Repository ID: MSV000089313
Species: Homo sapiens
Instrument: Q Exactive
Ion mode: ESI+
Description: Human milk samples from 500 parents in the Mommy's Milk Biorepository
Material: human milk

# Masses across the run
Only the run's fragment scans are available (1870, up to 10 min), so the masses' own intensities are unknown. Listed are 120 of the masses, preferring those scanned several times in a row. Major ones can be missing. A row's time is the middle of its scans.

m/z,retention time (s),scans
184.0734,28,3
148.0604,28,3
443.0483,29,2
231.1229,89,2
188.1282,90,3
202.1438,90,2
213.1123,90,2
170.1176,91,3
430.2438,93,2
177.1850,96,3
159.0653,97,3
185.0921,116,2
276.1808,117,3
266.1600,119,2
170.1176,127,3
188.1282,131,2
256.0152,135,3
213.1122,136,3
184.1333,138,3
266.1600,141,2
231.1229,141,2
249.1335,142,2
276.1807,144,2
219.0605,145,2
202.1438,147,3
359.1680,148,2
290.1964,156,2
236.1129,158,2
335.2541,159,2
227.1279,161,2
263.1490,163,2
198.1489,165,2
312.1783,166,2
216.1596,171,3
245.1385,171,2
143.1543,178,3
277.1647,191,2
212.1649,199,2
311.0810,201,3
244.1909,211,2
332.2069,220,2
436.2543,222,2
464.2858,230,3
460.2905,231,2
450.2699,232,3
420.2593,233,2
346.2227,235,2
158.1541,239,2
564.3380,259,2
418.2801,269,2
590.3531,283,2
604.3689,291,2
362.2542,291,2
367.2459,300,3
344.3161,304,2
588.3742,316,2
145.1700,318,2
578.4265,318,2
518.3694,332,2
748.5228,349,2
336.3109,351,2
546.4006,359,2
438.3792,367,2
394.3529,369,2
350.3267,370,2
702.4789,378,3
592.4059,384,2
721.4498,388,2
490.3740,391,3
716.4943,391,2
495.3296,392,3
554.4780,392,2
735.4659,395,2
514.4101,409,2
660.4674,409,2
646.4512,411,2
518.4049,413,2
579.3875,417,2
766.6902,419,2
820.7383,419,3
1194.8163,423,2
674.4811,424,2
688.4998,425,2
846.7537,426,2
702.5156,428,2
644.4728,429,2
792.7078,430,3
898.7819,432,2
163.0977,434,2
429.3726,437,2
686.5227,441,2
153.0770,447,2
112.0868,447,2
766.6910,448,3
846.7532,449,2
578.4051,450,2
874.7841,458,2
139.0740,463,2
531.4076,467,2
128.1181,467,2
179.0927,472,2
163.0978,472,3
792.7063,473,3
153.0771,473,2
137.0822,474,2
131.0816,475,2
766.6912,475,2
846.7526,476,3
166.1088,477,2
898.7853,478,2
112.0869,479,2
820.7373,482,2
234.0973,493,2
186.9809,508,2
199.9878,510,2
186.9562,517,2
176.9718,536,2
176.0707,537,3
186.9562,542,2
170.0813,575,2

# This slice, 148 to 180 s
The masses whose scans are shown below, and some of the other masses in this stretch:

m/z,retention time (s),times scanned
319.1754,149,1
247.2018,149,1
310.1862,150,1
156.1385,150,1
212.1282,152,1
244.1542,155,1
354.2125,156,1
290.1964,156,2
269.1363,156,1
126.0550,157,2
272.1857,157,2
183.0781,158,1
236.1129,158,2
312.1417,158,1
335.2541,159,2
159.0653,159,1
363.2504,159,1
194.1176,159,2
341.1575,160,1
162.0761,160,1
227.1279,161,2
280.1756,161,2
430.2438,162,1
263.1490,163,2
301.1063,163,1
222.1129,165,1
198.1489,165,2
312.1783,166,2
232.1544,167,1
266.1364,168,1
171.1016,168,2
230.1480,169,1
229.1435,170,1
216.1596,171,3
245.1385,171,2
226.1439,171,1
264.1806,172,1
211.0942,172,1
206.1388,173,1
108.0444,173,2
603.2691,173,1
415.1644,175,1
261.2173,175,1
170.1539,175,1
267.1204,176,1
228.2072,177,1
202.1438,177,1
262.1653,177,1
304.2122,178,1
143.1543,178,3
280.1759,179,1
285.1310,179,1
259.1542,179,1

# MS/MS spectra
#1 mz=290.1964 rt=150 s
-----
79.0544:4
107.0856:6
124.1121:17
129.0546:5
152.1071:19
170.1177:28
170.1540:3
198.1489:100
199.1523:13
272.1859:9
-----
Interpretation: The ion is C14H28NO5+.
Annotated peaks: m/z 272.1859 C14H26NO4+ (H2O lost); m/z 198.1489 C11H20NO2+ (C3H8O3 lost); m/z 170.1177 C9H16NO2+; m/z 152.1071 C9H14NO+; m/z 129.0546 C6H9O3+; m/z 124.1121 C8H14N+; m/z 107.0856 C8H11+

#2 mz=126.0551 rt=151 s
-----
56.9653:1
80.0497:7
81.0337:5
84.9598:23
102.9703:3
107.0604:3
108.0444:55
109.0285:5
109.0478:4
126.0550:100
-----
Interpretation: Ion C6H8NO2+, likely [M+H]+ of C6H7NO2; structure open. Class: Phenols.
Annotated peaks: m/z 126.0550 C6H8NO2+ (precursor); m/z 109.0285 C6H5O2+ (NH3 lost); m/z 108.0444 C6H6NO+ (H2O lost); m/z 81.0337 C5H5O+ (CH3NO lost); m/z 80.0497 C5H6N+ (CH2O2 lost)
Possible structures for C6H7NO2 [M+H]+ (probability): 4-aminobenzene-1,3-diol, Nc1ccc(O)cc1O (11%); 4-Aminocatechol, Nc1ccc(O)c(O)c1 (11%); 3-aminobenzene-1,2-diol, Nc1cccc(O)c1O (7%); 2-aminobenzene-1,3-diol, Nc1c(O)cccc1O (5%); aminohydroquinone, Nc1cc(O)ccc1O (4%); other (62%)

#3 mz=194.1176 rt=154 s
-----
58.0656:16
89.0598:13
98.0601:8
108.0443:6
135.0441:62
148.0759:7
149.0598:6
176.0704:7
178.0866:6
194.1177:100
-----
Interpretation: The ion is C11H16NO2+.
Annotated peaks: m/z 194.1177 C11H16NO2+ (precursor); m/z 178.0866 C10H12NO2+ (CH4 lost); m/z 149.0598 C9H9O2+ (C2H7N lost); m/z 148.0759 C9H10NO+ (C2H6O lost); m/z 135.0441 C8H7O2+ (C3H9N lost); m/z 108.0443 C6H6NO+ (C5H10O lost); m/z 98.0601 C5H8NO+ (C6H8O lost); m/z 58.0656 C3H8N+
Possible structures (probability): (3-carboxyphenyl)methyl-trimethylazanium, C[N+](C)(C)Cc1cccc(C(=O)O)c1 as [M]+ (22%); (4-carboxyphenyl)methyl-trimethylazanium, C[N+](C)(C)Cc1ccc(C(=O)O)cc1 as [M]+ (15%); 1,3-Benzodioxolylbutanamine, CCC(N)Cc1ccc2c(c1)OCO2 as [M+H]+ (8%); C[N+](C)(C)Cc1ccc2c(c1)OCO2 as [M]+ (in silico) (3%); other (52%)

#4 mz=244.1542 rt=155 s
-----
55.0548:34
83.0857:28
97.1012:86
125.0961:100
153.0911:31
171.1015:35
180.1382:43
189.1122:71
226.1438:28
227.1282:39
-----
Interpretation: The ion is C12H22NO4+.
Annotated peaks: m/z 227.1282 C12H19O4+ (NH3 lost); m/z 226.1438 C12H20NO3+ (H2O lost); m/z 189.1122 C9H17O4+ (C3H5N lost); m/z 180.1382 C11H18NO+ (CH2O2 + H2O lost); m/z 171.1015 C9H15O3+ (C3H7NO lost); m/z 153.0911 C9H13O2+ (C3H9NO2 lost); m/z 125.0961 C8H13O+; m/z 97.1012 C7H13+; m/z 83.0857 C6H11+; m/z 55.0548 C4H7+

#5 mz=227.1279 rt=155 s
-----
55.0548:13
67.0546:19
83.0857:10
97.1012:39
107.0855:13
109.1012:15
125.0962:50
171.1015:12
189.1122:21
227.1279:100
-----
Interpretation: The ion is C12H19O4+.
Annotated peaks: m/z 227.1279 C12H19O4+ (precursor); m/z 189.1122 C9H17O4+ (C3H2 lost); m/z 171.1015 C9H15O3+ (C3H4O lost); m/z 125.0962 C8H13O+; m/z 109.1012 C8H13+; m/z 107.0855 C8H11+; m/z 97.1012 C7H13+; m/z 83.0857 C6H11+; m/z 67.0546 C5H7+; m/z 55.0548 C4H7+

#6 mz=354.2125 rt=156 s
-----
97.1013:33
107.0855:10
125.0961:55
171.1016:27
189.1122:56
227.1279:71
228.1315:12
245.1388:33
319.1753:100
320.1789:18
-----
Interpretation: Ion C15H32NO8+, likely [M+NH4]+ of C15H28O8; structure open. Class: Glycerolipids.
Annotated peaks: m/z 319.1753 C15H27O7+ (H2O + NH3 lost); m/z 245.1388 C12H21O5+; m/z 227.1279 C12H19O4+; m/z 189.1122 C9H17O4+; m/z 171.1016 C9H15O3+; m/z 125.0961 C8H13O+; m/z 107.0855 C8H11+; m/z 97.1013 C7H13+
Possible structures for C15H28O8 [M+NH4]+ (probability): bis(2,3-dihydroxypropyl) nonanedioate, O=C(CCCCCCCC(=O)OCC(O)CO)OCC(O)CO (10%); O=C(O)CCCCCCCC(=O)OCC(O)COCC(O)CO (in silico) (5%); other (85%)

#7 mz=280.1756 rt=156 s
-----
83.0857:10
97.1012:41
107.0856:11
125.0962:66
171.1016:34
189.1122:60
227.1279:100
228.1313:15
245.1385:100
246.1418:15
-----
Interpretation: Ion C12H26NO6+, likely [M+NH4]+ of C12H22O6; structure open.
Annotated peaks: m/z 245.1385 C12H21O5+ (H2O + NH3 lost); m/z 227.1279 C12H19O4+ (2 H2O + NH3 lost); m/z 189.1122 C9H17O4+ (C3H9NO2 lost); m/z 171.1016 C9H15O3+; m/z 125.0962 C8H13O+; m/z 107.0856 C8H11+; m/z 97.1012 C7H13+; m/z 83.0857 C6H11+

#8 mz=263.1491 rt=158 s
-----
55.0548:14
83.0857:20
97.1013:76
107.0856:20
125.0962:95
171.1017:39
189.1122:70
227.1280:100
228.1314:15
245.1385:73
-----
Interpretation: Comes out with scan 7, and the two masses fit one molecule, C12H22O6, as [M+NH4]+ there and [M+H]+ here. Tentative: MG 9:1;O2 (C12H22O6, [M+H]+). Class: monoacylglycerol.
Annotated peaks: m/z 245.1385 C12H21O5+ (H2O lost); m/z 227.1280 C12H19O4+ (2 H2O lost); m/z 189.1122 C9H17O4+ (C3H6O2 lost); m/z 171.1017 C9H15O3+ (C3H8O3 lost); m/z 125.0962 C8H13O+; m/z 107.0856 C8H11+; m/z 97.1013 C7H13+; m/z 83.0857 C6H11+; m/z 55.0548 C4H7+

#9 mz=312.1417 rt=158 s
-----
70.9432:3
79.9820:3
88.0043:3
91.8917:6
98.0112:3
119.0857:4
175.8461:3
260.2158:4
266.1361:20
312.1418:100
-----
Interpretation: Ion formula probably C13H23NNaO6+. This ion alone may not settle the call.

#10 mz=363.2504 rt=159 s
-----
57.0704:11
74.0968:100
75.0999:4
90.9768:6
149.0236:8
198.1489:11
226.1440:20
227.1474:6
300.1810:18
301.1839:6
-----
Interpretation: Low-mass fragments fit 74.0968 C4H12N+, 57.0704 C4H9+.

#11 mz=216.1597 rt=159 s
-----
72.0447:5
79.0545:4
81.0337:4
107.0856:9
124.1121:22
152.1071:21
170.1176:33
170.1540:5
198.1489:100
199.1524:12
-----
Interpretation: Ion C11H22NO3+, likely [M+H]+ of C11H21NO3; structure open.
Annotated peaks: m/z 198.1489 C11H20NO2+ (H2O lost); m/z 170.1540 C10H20NO+ (CH2O2 lost); m/z 170.1176 C9H16NO2+ (C2H6O lost); m/z 152.1071 C9H14NO+; m/z 124.1121 C8H14N+ (C3H8O3 lost); m/z 107.0856 C8H11+; m/z 72.0447 C3H6NO+
Possible structures for C11H21NO3 [M+H]+ (probability): 9-(ethylamino)-9-oxononanoic acid, CCNC(=O)CCCCCCCC(=O)O (in silico) (8%); CN(C)C(=O)CCCCCCCC(=O)O (in silico) (4%); other (88%)

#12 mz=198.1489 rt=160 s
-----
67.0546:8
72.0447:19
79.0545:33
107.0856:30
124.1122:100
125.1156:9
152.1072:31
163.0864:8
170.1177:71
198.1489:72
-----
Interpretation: The ion is C11H20NO2+.
Annotated peaks: m/z 198.1489 C11H20NO2+ (precursor); m/z 170.1177 C9H16NO2+ (C2H4 lost); m/z 152.1072 C9H14NO+ (C2H6O lost); m/z 124.1122 C8H14N+ (C3H6O2 lost); m/z 107.0856 C8H11+ (C3H9NO2 lost); m/z 79.0545 C6H7+; m/z 72.0447 C3H6NO+; m/z 67.0546 C5H7+

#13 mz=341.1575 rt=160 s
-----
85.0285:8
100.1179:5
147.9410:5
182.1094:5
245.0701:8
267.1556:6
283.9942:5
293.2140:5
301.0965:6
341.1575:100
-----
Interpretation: Ion formula probably C15H26NaO7+. This ion alone may not settle the call.

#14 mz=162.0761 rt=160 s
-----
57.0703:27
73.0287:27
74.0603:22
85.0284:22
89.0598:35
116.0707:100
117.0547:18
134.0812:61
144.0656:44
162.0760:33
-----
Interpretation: The ion is C6H12NO4+.
Annotated peaks: m/z 162.0760 C6H12NO4+ (precursor); m/z 144.0656 C6H10NO3+ (H2O lost); m/z 134.0812 C5H12NO3+ (CO lost); m/z 117.0547 C5H9O3+ (CH3NO lost); m/z 116.0707 C5H10NO2+ (CH2O2 lost); m/z 89.0598 C4H9O2+ (C2H3NO2 lost); m/z 85.0284 C4H5O2+ (C2H7NO2 lost); m/z 74.0603 C3H8NO+ (C3H4O3 lost); m/z 73.0287 C3H5O2+ (C3H7NO2 lost); m/z 57.0703 C4H9+

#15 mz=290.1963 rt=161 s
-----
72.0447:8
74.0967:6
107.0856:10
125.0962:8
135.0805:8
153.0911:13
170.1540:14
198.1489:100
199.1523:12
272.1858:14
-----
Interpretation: Ion C14H28NO5+, likely [M+H]+ of C14H27NO5; structure open. Class: Fatty Acyls.
Annotated peaks: m/z 272.1858 C14H26NO4+ (H2O lost); m/z 198.1489 C11H20NO2+ (C3H8O3 lost); m/z 170.1540 C10H20NO+; m/z 153.0911 C9H13O2+; m/z 135.0805 C9H11O+; m/z 125.0962 C8H13O+; m/z 107.0856 C8H11+; m/z 74.0967 C4H12N+; m/z 72.0447 C3H6NO+
Possible structures for C14H27NO5 [M+H]+ (probability): CN(C)C(=O)CCCCCCCC(=O)OCC(O)CO (in silico) (12%); other (88%)

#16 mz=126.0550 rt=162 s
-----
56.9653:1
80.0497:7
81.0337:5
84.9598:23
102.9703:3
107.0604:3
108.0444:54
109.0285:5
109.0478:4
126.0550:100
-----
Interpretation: Ion C6H8NO2+, likely [M+H]+ of C6H7NO2; structure open. Class: Phenols.
Annotated peaks: m/z 126.0550 C6H8NO2+ (precursor); m/z 109.0285 C6H5O2+ (NH3 lost); m/z 108.0444 C6H6NO+ (H2O lost); m/z 81.0337 C5H5O+ (CH3NO lost); m/z 80.0497 C5H6N+ (CH2O2 lost)
Possible structures for C6H7NO2 [M+H]+ (probability): 4-aminobenzene-1,3-diol, Nc1ccc(O)cc1O (11%); 4-Aminocatechol, Nc1ccc(O)c(O)c1 (11%); 3-aminobenzene-1,2-diol, Nc1cccc(O)c1O (7%); 2-aminobenzene-1,3-diol, Nc1c(O)cccc1O (5%); aminohydroquinone, Nc1cc(O)ccc1O (4%); other (62%)

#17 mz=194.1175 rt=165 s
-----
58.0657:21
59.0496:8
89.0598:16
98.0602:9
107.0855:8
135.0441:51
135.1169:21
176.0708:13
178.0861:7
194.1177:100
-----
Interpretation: Ion formula probably C11H16NO2+.
Annotated peaks: m/z 194.1177 C11H16NO2+ (precursor); m/z 178.0861 C10H12NO2+ (CH4 lost); m/z 135.1169 C10H15+ (CHNO2 lost); m/z 135.0441 C8H7O2+ (C3H9N lost); m/z 107.0855 C8H11+ (C3H5NO2 lost); m/z 98.0602 C5H8NO+ (C6H8O lost); m/z 59.0496 C3H7O+; m/z 58.0657 C3H8N+

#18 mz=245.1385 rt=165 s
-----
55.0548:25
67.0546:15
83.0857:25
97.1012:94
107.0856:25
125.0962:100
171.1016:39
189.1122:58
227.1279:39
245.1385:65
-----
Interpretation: The ion is C12H21O5+.
Annotated peaks: m/z 245.1385 C12H21O5+ (precursor); m/z 227.1279 C12H19O4+ (H2O lost); m/z 189.1122 C9H17O4+ (C3H4O lost); m/z 171.1016 C9H15O3+ (C3H6O2 lost); m/z 125.0962 C8H13O+; m/z 107.0856 C8H11+; m/z 97.1012 C7H13+; m/z 83.0857 C6H11+; m/z 67.0546 C5H7+; m/z 55.0548 C4H7+

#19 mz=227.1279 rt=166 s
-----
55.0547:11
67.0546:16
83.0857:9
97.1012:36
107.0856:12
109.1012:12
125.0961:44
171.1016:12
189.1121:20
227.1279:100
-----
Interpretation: Appears at about the same time as scan 8, and the two masses fit one molecule, C12H22O6, as [M+H]+ there and [M+H-2H2O]+ here. So this ion is probably C12H19O4+.
Annotated peaks: m/z 227.1279 C12H19O4+ (precursor); m/z 189.1121 C9H17O4+ (C3H2 lost); m/z 171.1016 C9H15O3+ (C3H4O lost); m/z 125.0961 C8H13O+; m/z 109.1012 C8H13+; m/z 107.0856 C8H11+; m/z 97.1012 C7H13+; m/z 83.0857 C6H11+; m/z 67.0546 C5H7+; m/z 55.0547 C4H7+

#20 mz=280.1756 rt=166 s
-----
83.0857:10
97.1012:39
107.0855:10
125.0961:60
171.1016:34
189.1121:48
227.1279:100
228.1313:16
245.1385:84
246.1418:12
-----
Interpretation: Comes out with scan 8, and the two masses fit one molecule, C12H22O6, as [M+H]+ there and [M+NH4]+ here. That would make the ion C12H26NO6+.
Annotated peaks: m/z 245.1385 C12H21O5+ (H2O + NH3 lost); m/z 227.1279 C12H19O4+ (2 H2O + NH3 lost); m/z 189.1121 C9H17O4+ (C3H9NO2 lost); m/z 171.1016 C9H15O3+; m/z 125.0961 C8H13O+; m/z 107.0855 C8H11+; m/z 97.1012 C7H13+; m/z 83.0857 C6H11+

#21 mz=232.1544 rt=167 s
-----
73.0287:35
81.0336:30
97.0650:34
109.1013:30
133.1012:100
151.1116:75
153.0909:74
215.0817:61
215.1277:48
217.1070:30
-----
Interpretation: The ion is C11H22NO4+.
Annotated peaks: m/z 215.1277 C11H19O4+ (NH3 lost); m/z 153.0909 C9H13O2+; m/z 151.1116 C10H15O+; m/z 133.1012 C10H13+; m/z 109.1013 C8H13+; m/z 97.0650 C6H9O+; m/z 81.0336 C5H5O+; m/z 73.0287 C3H5O2+

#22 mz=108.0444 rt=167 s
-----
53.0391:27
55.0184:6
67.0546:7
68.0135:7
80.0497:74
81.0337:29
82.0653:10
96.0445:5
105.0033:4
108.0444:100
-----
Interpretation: The ion is C6H6NO+.
Annotated peaks: m/z 108.0444 C6H6NO+ (precursor); m/z 81.0337 C5H5O+ (HCN lost); m/z 80.0497 C5H6N+ (CO lost); m/z 68.0135 C3H2NO+ (C3H4 lost); m/z 55.0184 C3H3O+ (C3H3N lost); m/z 53.0391 C4H5+ (C2HNO lost)

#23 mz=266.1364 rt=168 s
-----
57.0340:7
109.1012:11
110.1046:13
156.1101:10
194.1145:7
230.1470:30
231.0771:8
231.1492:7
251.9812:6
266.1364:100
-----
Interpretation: The ion is C12H21NNaO4+. This ion alone may not settle the call.

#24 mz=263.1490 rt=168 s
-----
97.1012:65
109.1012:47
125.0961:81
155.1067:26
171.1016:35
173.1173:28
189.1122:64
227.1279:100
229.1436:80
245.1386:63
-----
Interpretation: This mass peaks at the same time as that of scan 7, and the two masses fit one molecule, C12H22O6, as [M+NH4]+ there and [M+H]+ here. [M+H]+ of C12H22O6. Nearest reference: MG 9:1;O2; the fit is partial. Compound class: monoacylglycerol.
Annotated peaks: m/z 245.1386 C12H21O5+ (H2O lost); m/z 227.1279 C12H19O4+ (2 H2O lost); m/z 189.1122 C9H17O4+ (C3H6O2 lost); m/z 171.1016 C9H15O3+ (C3H8O3 lost); m/z 125.0961 C8H13O+; m/z 109.1012 C8H13+; m/z 97.1012 C7H13+

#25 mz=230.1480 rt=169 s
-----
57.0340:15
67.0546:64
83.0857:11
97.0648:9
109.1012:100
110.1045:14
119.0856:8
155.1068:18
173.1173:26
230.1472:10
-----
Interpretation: Low-mass fragments fit 173.1173 C9H17O3+, 155.1068 C9H15O2+, 97.0648 C6H9O+.

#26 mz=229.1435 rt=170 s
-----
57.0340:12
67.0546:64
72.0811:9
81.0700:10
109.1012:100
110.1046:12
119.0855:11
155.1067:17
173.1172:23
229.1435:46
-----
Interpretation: The ion is C12H21O4+. Possibly formed in the source.
Annotated peaks: m/z 229.1435 C12H21O4+ (precursor); m/z 173.1172 C9H17O3+ (C3H4O lost); m/z 155.1067 C9H15O2+ (C3H6O2 lost); m/z 119.0855 C9H11+; m/z 109.1012 C8H13+; m/z 81.0700 C6H9+; m/z 67.0546 C5H7+; m/z 57.0340 C3H5O+

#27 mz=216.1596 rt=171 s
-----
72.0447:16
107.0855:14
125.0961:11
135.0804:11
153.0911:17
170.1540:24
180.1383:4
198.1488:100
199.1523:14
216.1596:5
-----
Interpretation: Ion C11H22NO3+, likely [M+H]+ of C11H21NO3; structure open. Class: Fatty Acyls.
Annotated peaks: m/z 216.1596 C11H22NO3+ (precursor); m/z 198.1488 C11H20NO2+ (H2O lost); m/z 170.1540 C10H20NO+ (CH2O2 lost); m/z 153.0911 C9H13O2+; m/z 135.0804 C9H11O+; m/z 125.0961 C8H13O+ (C3H9NO2 lost); m/z 107.0855 C8H11+; m/z 72.0447 C3H6NO+
Possible structures for C11H21NO3 [M+H]+ (probability): CN(C)C(=O)CCCCCCCC(=O)O (in silico) (22%); other (78%)

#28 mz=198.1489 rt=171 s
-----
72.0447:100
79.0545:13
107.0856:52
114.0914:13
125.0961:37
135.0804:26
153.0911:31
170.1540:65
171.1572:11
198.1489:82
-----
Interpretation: The ion is C11H20NO2+.
Annotated peaks: m/z 198.1489 C11H20NO2+ (precursor); m/z 170.1540 C10H20NO+ (CO lost); m/z 153.0911 C9H13O2+ (C2H7N lost); m/z 135.0804 C9H11O+; m/z 125.0961 C8H13O+ (C3H7NO lost); m/z 114.0914 C6H12NO+ (C5H8O lost); m/z 107.0856 C8H11+ (C3H9NO2 lost); m/z 79.0545 C6H7+; m/z 72.0447 C3H6NO+

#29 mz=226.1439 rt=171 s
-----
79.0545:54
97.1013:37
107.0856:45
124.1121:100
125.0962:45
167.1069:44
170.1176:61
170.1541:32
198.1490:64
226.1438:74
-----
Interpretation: The ion is C12H20NO3+.
Annotated peaks: m/z 226.1438 C12H20NO3+ (precursor); m/z 198.1490 C11H20NO2+ (CO lost); m/z 170.1541 C10H20NO+ (C2O2 lost); m/z 170.1176 C9H16NO2+ (C3H4O lost); m/z 167.1069 C10H15O2+ (C2H5NO lost); m/z 125.0962 C8H13O+; m/z 124.1121 C8H14N+; m/z 107.0856 C8H11+; m/z 97.1013 C7H13+; m/z 79.0545 C6H7+

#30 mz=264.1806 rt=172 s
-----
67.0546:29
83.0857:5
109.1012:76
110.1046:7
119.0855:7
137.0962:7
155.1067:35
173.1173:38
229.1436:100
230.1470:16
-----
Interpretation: A weak lead: MG 9:1;O, C12H22O5, [M+NH4]+.
Annotated peaks: m/z 229.1436 C12H21O4+ (H2O + NH3 lost); m/z 173.1173 C9H17O3+ (C3H9NO2 lost); m/z 155.1067 C9H15O2+; m/z 137.0962 C9H13O+; m/z 119.0855 C9H11+; m/z 109.1012 C8H13+; m/z 83.0857 C6H11+; m/z 67.0546 C5H7+

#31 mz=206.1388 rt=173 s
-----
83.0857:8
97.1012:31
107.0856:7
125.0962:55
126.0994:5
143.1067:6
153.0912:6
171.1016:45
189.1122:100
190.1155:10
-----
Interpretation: Ion C9H20NO4+, likely [M+NH4]+ of C9H16O4; structure open.
Annotated peaks: m/z 189.1122 C9H17O4+ (NH3 lost); m/z 171.1016 C9H15O3+ (H2O + NH3 lost); m/z 153.0912 C9H13O2+ (2 H2O + NH3 lost); m/z 143.1067 C8H15O2+ (CH5NO2 lost); m/z 125.0962 C8H13O+; m/z 107.0856 C8H11+; m/z 97.1012 C7H13+; m/z 83.0857 C6H11+
Possible structures for C9H16O4 [M+NH4]+ (probability): Azelaic acid, O=C(O)CCCCCCCC(=O)O (28%); other (72%)

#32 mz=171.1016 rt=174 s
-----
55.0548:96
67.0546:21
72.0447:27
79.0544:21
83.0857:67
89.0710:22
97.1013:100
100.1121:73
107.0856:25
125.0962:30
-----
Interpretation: Elutes with scan 31, and together they fit one molecule, C9H16O4, as [M+NH4]+ there and [M+H-H2O]+ here. The ion is then C9H15O3+.
Annotated peaks: m/z 125.0962 C8H13O+ (CH2O2 lost); m/z 107.0856 C8H11+ (CH2O2 + H2O lost); m/z 97.1013 C7H13+ (C2H2O3 lost); m/z 83.0857 C6H11+ (C3H4O3 lost); m/z 79.0544 C6H7+ (C3H8O3 lost); m/z 67.0546 C5H7+; m/z 55.0548 C4H7+

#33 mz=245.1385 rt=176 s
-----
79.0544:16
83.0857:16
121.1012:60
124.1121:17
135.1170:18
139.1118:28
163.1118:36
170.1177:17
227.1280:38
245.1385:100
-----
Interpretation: The ion is C12H21O5+.
Annotated peaks: m/z 245.1385 C12H21O5+ (precursor); m/z 227.1280 C12H19O4+ (H2O lost); m/z 163.1118 C11H15O+; m/z 139.1118 C9H15O+; m/z 135.1170 C10H15+; m/z 121.1012 C9H13+; m/z 83.0857 C6H11+; m/z 79.0544 C6H7+

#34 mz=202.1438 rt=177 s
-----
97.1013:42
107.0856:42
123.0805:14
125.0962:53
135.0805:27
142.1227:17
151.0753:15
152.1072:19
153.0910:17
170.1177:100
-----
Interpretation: Ion C10H20NO3+, likely [M+H]+ of C10H19NO3; structure open. Class: Fatty Acyls.
Annotated peaks: m/z 170.1177 C9H16NO2+ (CH4O lost); m/z 153.0910 C9H13O2+; m/z 152.1072 C9H14NO+; m/z 142.1227 C8H16NO+ (C2H4O2 lost); m/z 135.0805 C9H11O+; m/z 125.0962 C8H13O+ (C2H7NO2 lost); m/z 123.0805 C8H11O+; m/z 107.0856 C8H11+; m/z 97.1013 C7H13+
Possible structures for C10H19NO3 [M+H]+ (probability): methyl 9-amino-9-oxononanoate, COC(=O)CCCCCCCC(N)=O (42%); 10-amino-10-oxodecanoic acid, NC(=O)CCCCCCCCC(=O)O (3%); 8-amino-3,6-dimethyl-8-oxooctanoic acid, CC(CCC(C)CC(=O)O)CC(N)=O (3%); other (52%)

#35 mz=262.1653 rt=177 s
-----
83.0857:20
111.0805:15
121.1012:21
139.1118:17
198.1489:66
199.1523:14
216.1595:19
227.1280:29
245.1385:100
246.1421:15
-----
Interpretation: The ion is C12H24NO5+.
Annotated peaks: m/z 245.1385 C12H21O5+ (NH3 lost); m/z 227.1280 C12H19O4+ (H2O + NH3 lost); m/z 216.1595 C11H22NO3+ (CH2O2 lost); m/z 198.1489 C11H20NO2+ (CH2O2 + H2O lost); m/z 139.1118 C9H15O+; m/z 121.1012 C9H13+; m/z 111.0805 C7H11O+; m/z 83.0857 C6H11+

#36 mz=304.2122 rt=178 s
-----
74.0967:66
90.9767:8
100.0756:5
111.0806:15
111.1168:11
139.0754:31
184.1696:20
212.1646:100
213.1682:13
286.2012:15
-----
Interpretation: Ion C15H30NO5+, likely [M+H]+ of C15H29NO5; structure open. Class: Fatty Acyls.
Annotated peaks: m/z 286.2012 C15H28NO4+ (H2O lost); m/z 212.1646 C12H22NO2+ (C3H8O3 lost); m/z 184.1696 C11H22NO+; m/z 139.0754 C8H11O2+; m/z 111.1168 C8H15+; m/z 111.0806 C7H11O+; m/z 100.0756 C5H10NO+; m/z 74.0967 C4H12N+
Possible structures for C15H29NO5 [M+H]+ (probability): CCN(CC)C(=O)CCCCCCC(=O)OCC(O)CO (in silico) (11%); other (89%)

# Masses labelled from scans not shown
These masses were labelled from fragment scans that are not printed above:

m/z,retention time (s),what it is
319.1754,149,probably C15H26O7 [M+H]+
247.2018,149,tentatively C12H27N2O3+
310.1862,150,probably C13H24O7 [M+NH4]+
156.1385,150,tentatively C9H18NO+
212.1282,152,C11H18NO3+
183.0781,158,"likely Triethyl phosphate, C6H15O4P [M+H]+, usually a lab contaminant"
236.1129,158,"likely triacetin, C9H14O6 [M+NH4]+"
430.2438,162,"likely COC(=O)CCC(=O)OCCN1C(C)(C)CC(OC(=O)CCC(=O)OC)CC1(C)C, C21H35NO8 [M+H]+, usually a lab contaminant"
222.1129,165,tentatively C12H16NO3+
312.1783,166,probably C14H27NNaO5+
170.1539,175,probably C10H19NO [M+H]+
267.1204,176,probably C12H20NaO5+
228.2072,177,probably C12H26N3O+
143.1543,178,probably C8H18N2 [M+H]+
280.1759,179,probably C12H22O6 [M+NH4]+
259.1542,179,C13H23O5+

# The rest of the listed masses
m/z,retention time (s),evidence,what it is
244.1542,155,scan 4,C12H22NO4+
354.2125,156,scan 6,probably C15H28O8 [M+NH4]+
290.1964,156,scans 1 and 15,probably C14H27NO5 [M+H]+
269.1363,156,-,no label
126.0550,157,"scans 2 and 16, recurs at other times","probably C6H7NO2 [M+H]+ (perhaps background, or a peak's tail)"
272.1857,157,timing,probably [M+H-H2O]+ of the molecule that gives 290.1964 (C14H27NO5)
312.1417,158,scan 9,tentatively C13H23NNaO6+
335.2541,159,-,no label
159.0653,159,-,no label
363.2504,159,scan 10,no label
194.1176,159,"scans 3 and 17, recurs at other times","C11H16NO2+ (perhaps background, or a peak's tail)"
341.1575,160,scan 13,tentatively C15H26NaO7+
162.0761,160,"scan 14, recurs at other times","C6H12NO4+ (perhaps background, or a peak's tail)"
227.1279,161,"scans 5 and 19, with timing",probably [M+H-2H2O]+ of the molecule that gives 263.1490 (tentatively MG 9:1;O2 or an isomer)
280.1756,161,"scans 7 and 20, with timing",probably [M+NH4]+ of the molecule that gives 263.1490 (tentatively MG 9:1;O2 or an isomer)
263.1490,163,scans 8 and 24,"tentatively MG 9:1;O2 or an isomer, C12H22O6 [M+H]+"
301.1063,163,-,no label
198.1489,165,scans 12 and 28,C11H20NO2+
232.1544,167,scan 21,C11H22NO4+
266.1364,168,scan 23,probably C12H21NNaO4+
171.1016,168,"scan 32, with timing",probably [M+H-H2O]+ of the molecule that gives 206.1388 (C9H16O4)
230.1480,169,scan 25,no label
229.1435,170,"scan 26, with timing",probably [M+H-H2O]+ of the molecule that gives 264.1806 (tentatively MG 9:1;O)
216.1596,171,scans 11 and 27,probably C11H21NO3 [M+H]+
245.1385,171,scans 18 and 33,C12H21O5+
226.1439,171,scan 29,C12H20NO3+
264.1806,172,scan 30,"tentatively MG 9:1;O, C12H22O5 [M+NH4]+"
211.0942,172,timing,probably [M+Na]+ of the molecule that gives 206.1388 (C9H16O4)
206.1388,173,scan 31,probably C9H16O4 [M+NH4]+
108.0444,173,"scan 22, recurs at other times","C6H6NO+ (perhaps background, or a peak's tail)"
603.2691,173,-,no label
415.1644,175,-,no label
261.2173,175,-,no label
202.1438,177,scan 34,probably C10H19NO3 [M+H]+
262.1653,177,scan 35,C12H24NO5+
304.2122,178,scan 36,probably C15H29NO5 [M+H]+
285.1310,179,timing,probably [M+Na]+ of the molecule that gives 280.1759 (C12H22O6)

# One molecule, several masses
- At 156 s, 2 masses probably come from one molecule, C14H27NO5: 290.1964 [M+H]+ and 272.1857 [M+H-H2O]+.
- At 163 s, 3 masses probably come from one molecule, tentatively MG 9:1;O2 or an isomer (C12H22O6): 263.1490 [M+H]+, 280.1756 [M+NH4]+ and 227.1279 [M+H-2H2O]+.
- At 172 s, 2 masses probably come from one molecule, tentatively MG 9:1;O (C12H22O5): 264.1806 [M+NH4]+ and 229.1435 [M+H-H2O]+.
- At 173 s, 3 masses probably come from one molecule, C9H16O4: 206.1388 [M+NH4]+, 211.0942 [M+Na]+ and 171.1016 [M+H-H2O]+.
- At 179 s, 2 masses probably come from one molecule, C12H22O6: 280.1759 [M+NH4]+ and 285.1310 [M+Na]+.